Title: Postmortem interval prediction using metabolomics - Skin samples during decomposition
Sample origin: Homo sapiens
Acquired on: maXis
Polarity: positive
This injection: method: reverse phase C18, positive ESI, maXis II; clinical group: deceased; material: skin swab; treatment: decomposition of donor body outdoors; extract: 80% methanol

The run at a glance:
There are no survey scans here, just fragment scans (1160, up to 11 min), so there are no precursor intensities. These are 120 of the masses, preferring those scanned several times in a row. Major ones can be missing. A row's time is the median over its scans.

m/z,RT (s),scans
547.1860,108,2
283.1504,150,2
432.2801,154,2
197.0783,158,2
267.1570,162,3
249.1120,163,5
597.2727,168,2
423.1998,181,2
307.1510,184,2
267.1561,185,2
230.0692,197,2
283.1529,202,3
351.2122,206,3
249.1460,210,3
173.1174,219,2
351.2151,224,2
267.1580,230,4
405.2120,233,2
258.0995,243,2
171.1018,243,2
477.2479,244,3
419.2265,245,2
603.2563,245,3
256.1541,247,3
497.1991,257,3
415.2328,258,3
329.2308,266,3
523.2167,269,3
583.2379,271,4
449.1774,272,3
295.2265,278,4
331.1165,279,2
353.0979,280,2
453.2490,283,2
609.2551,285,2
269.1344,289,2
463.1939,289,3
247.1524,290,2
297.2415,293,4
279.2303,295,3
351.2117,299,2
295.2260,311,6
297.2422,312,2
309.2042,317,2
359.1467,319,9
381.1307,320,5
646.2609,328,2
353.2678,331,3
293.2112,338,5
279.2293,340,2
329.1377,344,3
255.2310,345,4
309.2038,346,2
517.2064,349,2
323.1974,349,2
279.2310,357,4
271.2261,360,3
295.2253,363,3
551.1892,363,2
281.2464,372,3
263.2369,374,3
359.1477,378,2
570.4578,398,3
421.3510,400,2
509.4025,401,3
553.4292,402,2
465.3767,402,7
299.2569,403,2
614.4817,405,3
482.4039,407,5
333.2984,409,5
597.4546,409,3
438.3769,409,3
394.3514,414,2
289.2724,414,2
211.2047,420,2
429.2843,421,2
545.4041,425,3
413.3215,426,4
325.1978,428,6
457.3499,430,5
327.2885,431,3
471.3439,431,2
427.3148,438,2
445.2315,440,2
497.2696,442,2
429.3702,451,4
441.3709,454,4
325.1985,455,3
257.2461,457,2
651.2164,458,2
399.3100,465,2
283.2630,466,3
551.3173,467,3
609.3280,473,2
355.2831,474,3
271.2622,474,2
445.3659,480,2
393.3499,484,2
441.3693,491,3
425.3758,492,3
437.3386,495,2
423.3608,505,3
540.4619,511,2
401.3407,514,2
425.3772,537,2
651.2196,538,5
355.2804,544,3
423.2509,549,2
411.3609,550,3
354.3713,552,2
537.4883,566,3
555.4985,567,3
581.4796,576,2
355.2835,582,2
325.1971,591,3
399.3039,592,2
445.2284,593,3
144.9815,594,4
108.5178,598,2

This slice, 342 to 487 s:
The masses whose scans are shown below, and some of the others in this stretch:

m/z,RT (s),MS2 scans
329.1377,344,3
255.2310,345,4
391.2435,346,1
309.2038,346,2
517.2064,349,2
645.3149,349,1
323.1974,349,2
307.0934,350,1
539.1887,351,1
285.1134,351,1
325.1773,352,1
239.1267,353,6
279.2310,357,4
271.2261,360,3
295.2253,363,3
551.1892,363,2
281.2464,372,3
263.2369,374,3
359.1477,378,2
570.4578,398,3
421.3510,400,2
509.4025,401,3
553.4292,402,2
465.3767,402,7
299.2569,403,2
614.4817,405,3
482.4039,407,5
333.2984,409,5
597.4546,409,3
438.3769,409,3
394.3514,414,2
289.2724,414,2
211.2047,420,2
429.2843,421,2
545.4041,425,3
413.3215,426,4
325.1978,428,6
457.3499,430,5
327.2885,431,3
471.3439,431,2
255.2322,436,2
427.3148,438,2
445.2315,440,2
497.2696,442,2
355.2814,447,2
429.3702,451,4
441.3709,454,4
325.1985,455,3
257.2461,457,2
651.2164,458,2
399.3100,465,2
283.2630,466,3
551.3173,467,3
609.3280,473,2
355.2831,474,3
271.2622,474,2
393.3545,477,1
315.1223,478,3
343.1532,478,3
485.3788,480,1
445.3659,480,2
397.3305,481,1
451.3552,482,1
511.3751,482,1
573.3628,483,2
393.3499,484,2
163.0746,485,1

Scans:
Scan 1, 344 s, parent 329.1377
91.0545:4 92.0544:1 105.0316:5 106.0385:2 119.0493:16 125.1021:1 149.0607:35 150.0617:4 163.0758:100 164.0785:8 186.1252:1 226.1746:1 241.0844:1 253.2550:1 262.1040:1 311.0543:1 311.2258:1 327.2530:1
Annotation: Peaks explained: 163.0758 C10H11O2+, 149.0607 C9H9O2+, 119.0493 C8H7O+. Tentatively 2-(2-benzoyloxyethoxy)ethyl 4-methylbenzoate, Cc1ccc(C(=O)OCCOCCOC(=O)c2ccccc2)cc1 (C19H20O5, [M+H]+). (p = 0.61). Likely class: Benzene and substituted derivatives.
Possible structures for C19H20O5 [M+H]+ (probability):
2-(2-benzoyloxyethoxy)ethyl 4-methylbenzoate, Cc1ccc(C(=O)OCCOCCOC(=O)c2ccccc2)cc1 (0.61)
not listed (0.39)

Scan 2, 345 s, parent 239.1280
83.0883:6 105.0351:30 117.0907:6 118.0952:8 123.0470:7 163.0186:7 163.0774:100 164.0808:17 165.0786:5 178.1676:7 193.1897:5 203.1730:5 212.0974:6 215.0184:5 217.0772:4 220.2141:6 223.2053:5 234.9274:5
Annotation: Composition C13H19O4+; not identified further. A better scan would help confirm this. Some main peaks are unassigned, so the spectrum may be mixed.

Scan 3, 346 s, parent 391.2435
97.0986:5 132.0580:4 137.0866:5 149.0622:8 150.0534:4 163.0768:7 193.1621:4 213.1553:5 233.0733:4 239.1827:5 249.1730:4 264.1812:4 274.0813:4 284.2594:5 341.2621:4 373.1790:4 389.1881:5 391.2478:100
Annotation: Tentative composition C23H35O5+. A better scan would help confirm this.

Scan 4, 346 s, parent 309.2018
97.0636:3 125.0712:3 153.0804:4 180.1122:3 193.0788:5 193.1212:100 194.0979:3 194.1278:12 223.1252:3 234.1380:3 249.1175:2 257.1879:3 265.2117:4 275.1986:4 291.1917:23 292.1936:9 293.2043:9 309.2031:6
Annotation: A weak lead: FA 18:4;O2, C18H28O4, [M+H]+. A better scan would help confirm this. (p = 0.58)

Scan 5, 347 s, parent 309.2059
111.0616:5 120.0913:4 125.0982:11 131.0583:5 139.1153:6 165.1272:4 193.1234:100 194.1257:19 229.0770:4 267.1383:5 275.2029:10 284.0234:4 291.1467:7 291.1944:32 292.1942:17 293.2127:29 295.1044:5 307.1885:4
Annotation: A weak lead: FA 18:4;O2, C18H28O4, [M+H]+. A better scan would help confirm this. (p = 0.59)

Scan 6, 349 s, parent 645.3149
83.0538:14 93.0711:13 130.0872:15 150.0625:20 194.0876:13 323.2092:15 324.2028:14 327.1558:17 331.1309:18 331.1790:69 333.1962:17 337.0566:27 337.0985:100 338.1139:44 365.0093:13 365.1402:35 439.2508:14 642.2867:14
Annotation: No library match. No formula scored well. Small ions: 93.0711 C7H9+.

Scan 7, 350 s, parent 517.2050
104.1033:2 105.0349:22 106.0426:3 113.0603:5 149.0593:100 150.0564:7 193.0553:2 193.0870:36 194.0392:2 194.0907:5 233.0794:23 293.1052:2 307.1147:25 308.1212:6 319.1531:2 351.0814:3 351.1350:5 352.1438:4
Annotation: Tentative composition C27H33O10+. A better scan would help confirm this. (p = 0.86).
Possible structures for C27H32O10 [M+H]+ (probability):
O=C(CCCC(=O)OCCOCCOC(=O)c1ccccc1)OCCOCCOC(=O)c1ccccc1 (in silico) (0.12)
CC(C)(C(=O)OCCOCCOC(=O)c1ccccc1)C(=O)OCCOCCOC(=O)c1ccccc1 (in silico) (0.03)
not listed (0.85)

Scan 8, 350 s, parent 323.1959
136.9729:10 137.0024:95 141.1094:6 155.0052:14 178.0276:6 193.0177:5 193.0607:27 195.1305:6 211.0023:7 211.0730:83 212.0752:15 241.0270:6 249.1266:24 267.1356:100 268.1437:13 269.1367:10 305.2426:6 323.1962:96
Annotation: Tentatively butyl 3-dibutoxyphosphorylpropanoate, CCCCOC(=O)CCP(=O)(OCCCC)OCCCC (C15H31O5P, [M+H]+). (p = 0.67). Likely class: Organic phosphonic acids and derivatives. A better scan would help confirm this.
Possible structures for C15H31O5P [M+H]+ (probability):
butyl 3-dibutoxyphosphorylpropanoate, CCCCOC(=O)CCP(=O)(OCCCC)OCCCC (0.67)
not listed (0.33)

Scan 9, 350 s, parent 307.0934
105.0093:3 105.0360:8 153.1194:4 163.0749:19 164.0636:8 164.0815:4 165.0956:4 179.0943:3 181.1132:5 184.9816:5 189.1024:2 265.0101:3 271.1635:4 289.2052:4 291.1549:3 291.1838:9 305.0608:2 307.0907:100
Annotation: Tentative composition C17H16NaO4+. A better scan would help confirm this.

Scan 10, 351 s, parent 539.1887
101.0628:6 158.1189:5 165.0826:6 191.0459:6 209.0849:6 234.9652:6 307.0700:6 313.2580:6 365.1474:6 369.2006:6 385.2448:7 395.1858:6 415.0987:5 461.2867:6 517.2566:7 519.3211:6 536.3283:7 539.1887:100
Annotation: Composition C27H32NaO10+; not identified further. This ion alone may not settle the call.

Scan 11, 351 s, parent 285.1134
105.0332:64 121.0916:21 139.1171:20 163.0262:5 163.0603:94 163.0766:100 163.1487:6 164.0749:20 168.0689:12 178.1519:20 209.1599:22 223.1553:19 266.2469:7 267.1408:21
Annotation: Assigned product ions: 163.0766 C10H11O2+, 105.0332 C7H5O+. Tentatively CC(COC(=O)c1ccccc1)OC(=O)c1ccccc1 (C17H16O4, [M+H]+).

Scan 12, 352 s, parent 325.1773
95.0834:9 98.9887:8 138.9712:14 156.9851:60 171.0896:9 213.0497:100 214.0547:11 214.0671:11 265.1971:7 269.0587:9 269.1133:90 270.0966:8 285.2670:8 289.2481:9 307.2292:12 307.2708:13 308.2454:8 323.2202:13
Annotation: Tentative composition C14H30O6P+. A better scan would help confirm this.

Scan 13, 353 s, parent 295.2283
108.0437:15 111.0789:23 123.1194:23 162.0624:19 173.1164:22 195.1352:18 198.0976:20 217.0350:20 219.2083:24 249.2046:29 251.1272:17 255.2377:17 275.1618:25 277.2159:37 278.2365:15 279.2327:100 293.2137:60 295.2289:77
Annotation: Peaks explained: 277.2159 C18H29O2+, 173.1164 C9H17O3+, 111.0789 C7H11O+. Tentative composition C18H31O3+.

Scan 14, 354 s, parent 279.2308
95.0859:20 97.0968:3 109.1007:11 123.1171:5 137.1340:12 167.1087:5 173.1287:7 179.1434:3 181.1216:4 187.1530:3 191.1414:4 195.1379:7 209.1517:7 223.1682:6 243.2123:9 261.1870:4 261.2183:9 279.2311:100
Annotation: Fragments: 243.2123 C18H27+, 137.1340 C10H17+, 109.1007 C8H13+, 95.0859 C7H11+. Composition C18H31O2+; not identified further. (p = 1.00)

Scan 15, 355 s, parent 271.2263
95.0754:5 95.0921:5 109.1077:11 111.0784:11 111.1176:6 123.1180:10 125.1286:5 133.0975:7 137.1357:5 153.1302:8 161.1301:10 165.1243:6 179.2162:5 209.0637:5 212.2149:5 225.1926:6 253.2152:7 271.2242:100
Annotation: Tentative composition C16H31O3+. A better scan would help confirm this.

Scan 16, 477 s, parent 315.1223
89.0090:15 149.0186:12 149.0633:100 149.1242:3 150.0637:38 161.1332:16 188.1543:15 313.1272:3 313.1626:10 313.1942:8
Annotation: Composition C18H19O5+; not identified further. A better scan would help confirm this. Some main peaks are unassigned, so the spectrum may be mixed.

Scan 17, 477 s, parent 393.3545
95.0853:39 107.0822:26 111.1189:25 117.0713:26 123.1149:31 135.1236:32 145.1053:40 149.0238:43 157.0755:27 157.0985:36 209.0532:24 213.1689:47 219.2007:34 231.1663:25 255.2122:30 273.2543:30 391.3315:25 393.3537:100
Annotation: Tentative composition C29H45+. A better scan would help confirm this. Some main peaks are unassigned, so the spectrum may be mixed.

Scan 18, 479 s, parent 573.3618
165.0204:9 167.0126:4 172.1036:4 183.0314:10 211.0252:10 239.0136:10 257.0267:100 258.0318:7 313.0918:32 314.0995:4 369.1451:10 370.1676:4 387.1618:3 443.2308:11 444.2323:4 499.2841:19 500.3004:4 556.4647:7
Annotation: Tentative composition C30H53O10+. A better scan would help confirm this. (p = 0.72)

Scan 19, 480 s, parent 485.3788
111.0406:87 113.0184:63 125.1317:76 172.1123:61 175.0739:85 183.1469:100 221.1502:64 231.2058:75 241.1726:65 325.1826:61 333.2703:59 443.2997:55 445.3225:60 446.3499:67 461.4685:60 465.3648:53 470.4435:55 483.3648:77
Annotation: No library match. No formula scored well. Small ions: 125.1317 C9H17+.

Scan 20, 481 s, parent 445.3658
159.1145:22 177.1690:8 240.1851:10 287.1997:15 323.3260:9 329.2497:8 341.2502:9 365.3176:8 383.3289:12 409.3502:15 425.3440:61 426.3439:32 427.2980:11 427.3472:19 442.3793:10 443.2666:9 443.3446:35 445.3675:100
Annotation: Tentative composition C29H49O3+. A better scan would help confirm this.

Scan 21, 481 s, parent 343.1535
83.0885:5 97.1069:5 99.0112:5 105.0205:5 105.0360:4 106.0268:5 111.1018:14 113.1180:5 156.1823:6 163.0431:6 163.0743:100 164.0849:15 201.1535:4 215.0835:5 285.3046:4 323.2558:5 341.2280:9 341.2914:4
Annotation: Fragment formulas: 215.0835 C17H11+, 163.0743 C10H11O2+. [M+H]+ of C20H22O5, probably Di(propylene glycol) dibenzoate, CC(COCC(C)OC(=O)c1ccccc1)OC(=O)c1ccccc1. (p = 0.81).
Possible structures for C20H22O5 [M+H]+ (probability):
Di(propylene glycol) dibenzoate, CC(COCC(C)OC(=O)c1ccccc1)OC(=O)c1ccccc1 (0.81)
2-(2-benzoyloxypropoxy)propyl benzoate, CC(COC(=O)c1ccccc1)OCC(C)OC(=O)c1ccccc1 (0.06)
not listed (0.13)

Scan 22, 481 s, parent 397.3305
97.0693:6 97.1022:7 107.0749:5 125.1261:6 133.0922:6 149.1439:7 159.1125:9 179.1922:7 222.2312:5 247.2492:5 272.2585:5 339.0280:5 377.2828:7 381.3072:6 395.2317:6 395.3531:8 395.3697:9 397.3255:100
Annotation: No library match. No formula scored well. Small ions: 97.1022 C7H13+.

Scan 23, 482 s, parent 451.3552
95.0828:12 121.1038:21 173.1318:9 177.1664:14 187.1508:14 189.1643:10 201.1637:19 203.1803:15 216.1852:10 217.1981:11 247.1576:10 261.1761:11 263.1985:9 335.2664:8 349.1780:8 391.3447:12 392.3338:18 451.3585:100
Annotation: Composition C31H47O2+; not identified further. A better scan would help confirm this.

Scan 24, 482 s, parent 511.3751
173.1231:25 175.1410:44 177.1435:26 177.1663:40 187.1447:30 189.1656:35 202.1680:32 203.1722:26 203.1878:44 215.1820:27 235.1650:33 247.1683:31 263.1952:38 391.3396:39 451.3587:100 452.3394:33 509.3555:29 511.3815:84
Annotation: Composition C33H51O4+; not identified further. A better scan would help confirm this. Some main peaks are unassigned, so the spectrum may be mixed.

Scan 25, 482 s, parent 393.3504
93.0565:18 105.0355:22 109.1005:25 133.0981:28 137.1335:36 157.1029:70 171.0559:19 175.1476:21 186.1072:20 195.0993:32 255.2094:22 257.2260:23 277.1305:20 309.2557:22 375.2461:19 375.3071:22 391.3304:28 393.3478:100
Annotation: Tentative composition C29H45+. A better scan would help confirm this. Some main peaks are unassigned, so the spectrum may be mixed.

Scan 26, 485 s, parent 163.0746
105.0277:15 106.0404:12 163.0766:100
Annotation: Composition C10H11O2+; not identified further. A better scan would help confirm this.

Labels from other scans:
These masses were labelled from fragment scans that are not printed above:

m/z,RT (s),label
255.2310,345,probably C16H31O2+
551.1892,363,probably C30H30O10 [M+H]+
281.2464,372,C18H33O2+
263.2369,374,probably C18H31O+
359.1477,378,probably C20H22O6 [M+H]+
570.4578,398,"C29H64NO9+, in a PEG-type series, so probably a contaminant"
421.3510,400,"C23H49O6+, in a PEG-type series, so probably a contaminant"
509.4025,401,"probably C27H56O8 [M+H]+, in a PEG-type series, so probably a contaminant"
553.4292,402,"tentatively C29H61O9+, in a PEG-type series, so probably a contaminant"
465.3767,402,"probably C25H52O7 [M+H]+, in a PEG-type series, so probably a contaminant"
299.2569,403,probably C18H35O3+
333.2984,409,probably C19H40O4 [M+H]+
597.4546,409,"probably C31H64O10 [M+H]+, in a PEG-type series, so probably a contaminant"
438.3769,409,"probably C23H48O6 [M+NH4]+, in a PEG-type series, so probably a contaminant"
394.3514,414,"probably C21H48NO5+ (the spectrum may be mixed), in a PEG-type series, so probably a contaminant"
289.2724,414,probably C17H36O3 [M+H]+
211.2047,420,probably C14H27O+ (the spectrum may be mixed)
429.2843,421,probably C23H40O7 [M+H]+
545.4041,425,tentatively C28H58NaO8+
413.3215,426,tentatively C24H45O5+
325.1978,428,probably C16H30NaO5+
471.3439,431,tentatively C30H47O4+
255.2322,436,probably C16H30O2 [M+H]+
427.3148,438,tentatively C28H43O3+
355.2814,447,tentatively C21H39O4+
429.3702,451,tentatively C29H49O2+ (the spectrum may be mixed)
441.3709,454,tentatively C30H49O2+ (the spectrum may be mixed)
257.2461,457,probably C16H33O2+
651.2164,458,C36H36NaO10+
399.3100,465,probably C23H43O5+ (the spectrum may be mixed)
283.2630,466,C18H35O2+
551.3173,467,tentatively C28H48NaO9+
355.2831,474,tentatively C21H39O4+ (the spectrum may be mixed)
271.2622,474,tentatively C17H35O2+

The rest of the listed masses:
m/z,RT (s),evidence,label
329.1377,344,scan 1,"tentatively 2-(2-benzoyloxyethoxy)ethyl 4-methylbenzoate, C19H20O5 [M+H]+, usually a lab contaminant"
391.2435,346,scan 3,tentatively C23H35O5+
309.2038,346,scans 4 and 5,"tentatively FA 18:4;O2, C18H28O4 [M+H]+"
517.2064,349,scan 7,tentatively C27H33O10+
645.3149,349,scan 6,unknown
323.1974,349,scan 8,"tentatively butyl 3-dibutoxyphosphorylpropanoate, C15H31O5P [M+H]+, usually a lab contaminant"
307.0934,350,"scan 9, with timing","probably [M+Na]+ of the molecule that gives 285.1134 (tentatively CC(COC(=O)c1ccccc1)OC(=O)c1ccccc1), usually a lab contaminant"
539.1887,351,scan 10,probably C27H32NaO10+
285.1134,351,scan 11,"tentatively CC(COC(=O)c1ccccc1)OC(=O)c1ccccc1, C17H16O4 [M+H]+, usually a lab contaminant"
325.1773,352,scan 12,tentatively C14H30O6P+
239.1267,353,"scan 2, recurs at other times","probably C13H19O4+ (the spectrum may be mixed) (perhaps background, or a peak's tail)"
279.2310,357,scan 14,C18H31O2+
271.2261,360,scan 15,tentatively C16H31O3+
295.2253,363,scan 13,tentatively C18H31O3+
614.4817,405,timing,"probably [M+NH4]+ of the molecule that gives 597.4546 (C31H64O10), in a PEG-type series, so probably a contaminant"
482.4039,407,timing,"probably [M+NH4]+ of the molecule that gives 465.3767 (C25H52O7), in a PEG-type series, so probably a contaminant"
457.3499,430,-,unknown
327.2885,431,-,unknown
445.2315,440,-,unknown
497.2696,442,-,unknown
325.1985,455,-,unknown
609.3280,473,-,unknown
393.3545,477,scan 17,tentatively C29H45+ (the spectrum may be mixed)
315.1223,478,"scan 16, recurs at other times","probably C18H19O5+ (the spectrum may be mixed) (perhaps background, or a peak's tail)"
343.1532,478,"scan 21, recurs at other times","likely Di(propylene glycol) dibenzoate, C20H22O5 [M+H]+, usually a lab contaminant (perhaps background, or a peak's tail)"
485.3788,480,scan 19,unknown
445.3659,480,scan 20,tentatively C29H49O3+
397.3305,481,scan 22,unknown
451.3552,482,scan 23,probably C31H47O2+
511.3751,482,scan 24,probably C33H51O4+ (the spectrum may be mixed)
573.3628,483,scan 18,tentatively C30H53O10+
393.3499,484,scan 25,tentatively C29H45+ (the spectrum may be mixed)
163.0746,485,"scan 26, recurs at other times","probably C10H11O2+ (perhaps background, or a peak's tail)"

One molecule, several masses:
- At 351 s, 2 masses probably come from one molecule, tentatively CC(COC(=O)c1ccccc1)OC(=O)c1ccccc1 (C17H16O4), usually a lab contaminant: 285.1134 [M+H]+ and 307.0934 [M+Na]+.
- At 402 s, 2 masses probably come from one molecule, C25H52O7, in a PEG-type series, so probably a contaminant: 465.3767 [M+H]+ and 482.4039 [M+NH4]+.
- At 409 s, 2 masses probably come from one molecule, C31H64O10, in a PEG-type series, so probably a contaminant: 597.4546 [M+H]+ and 614.4817 [M+NH4]+.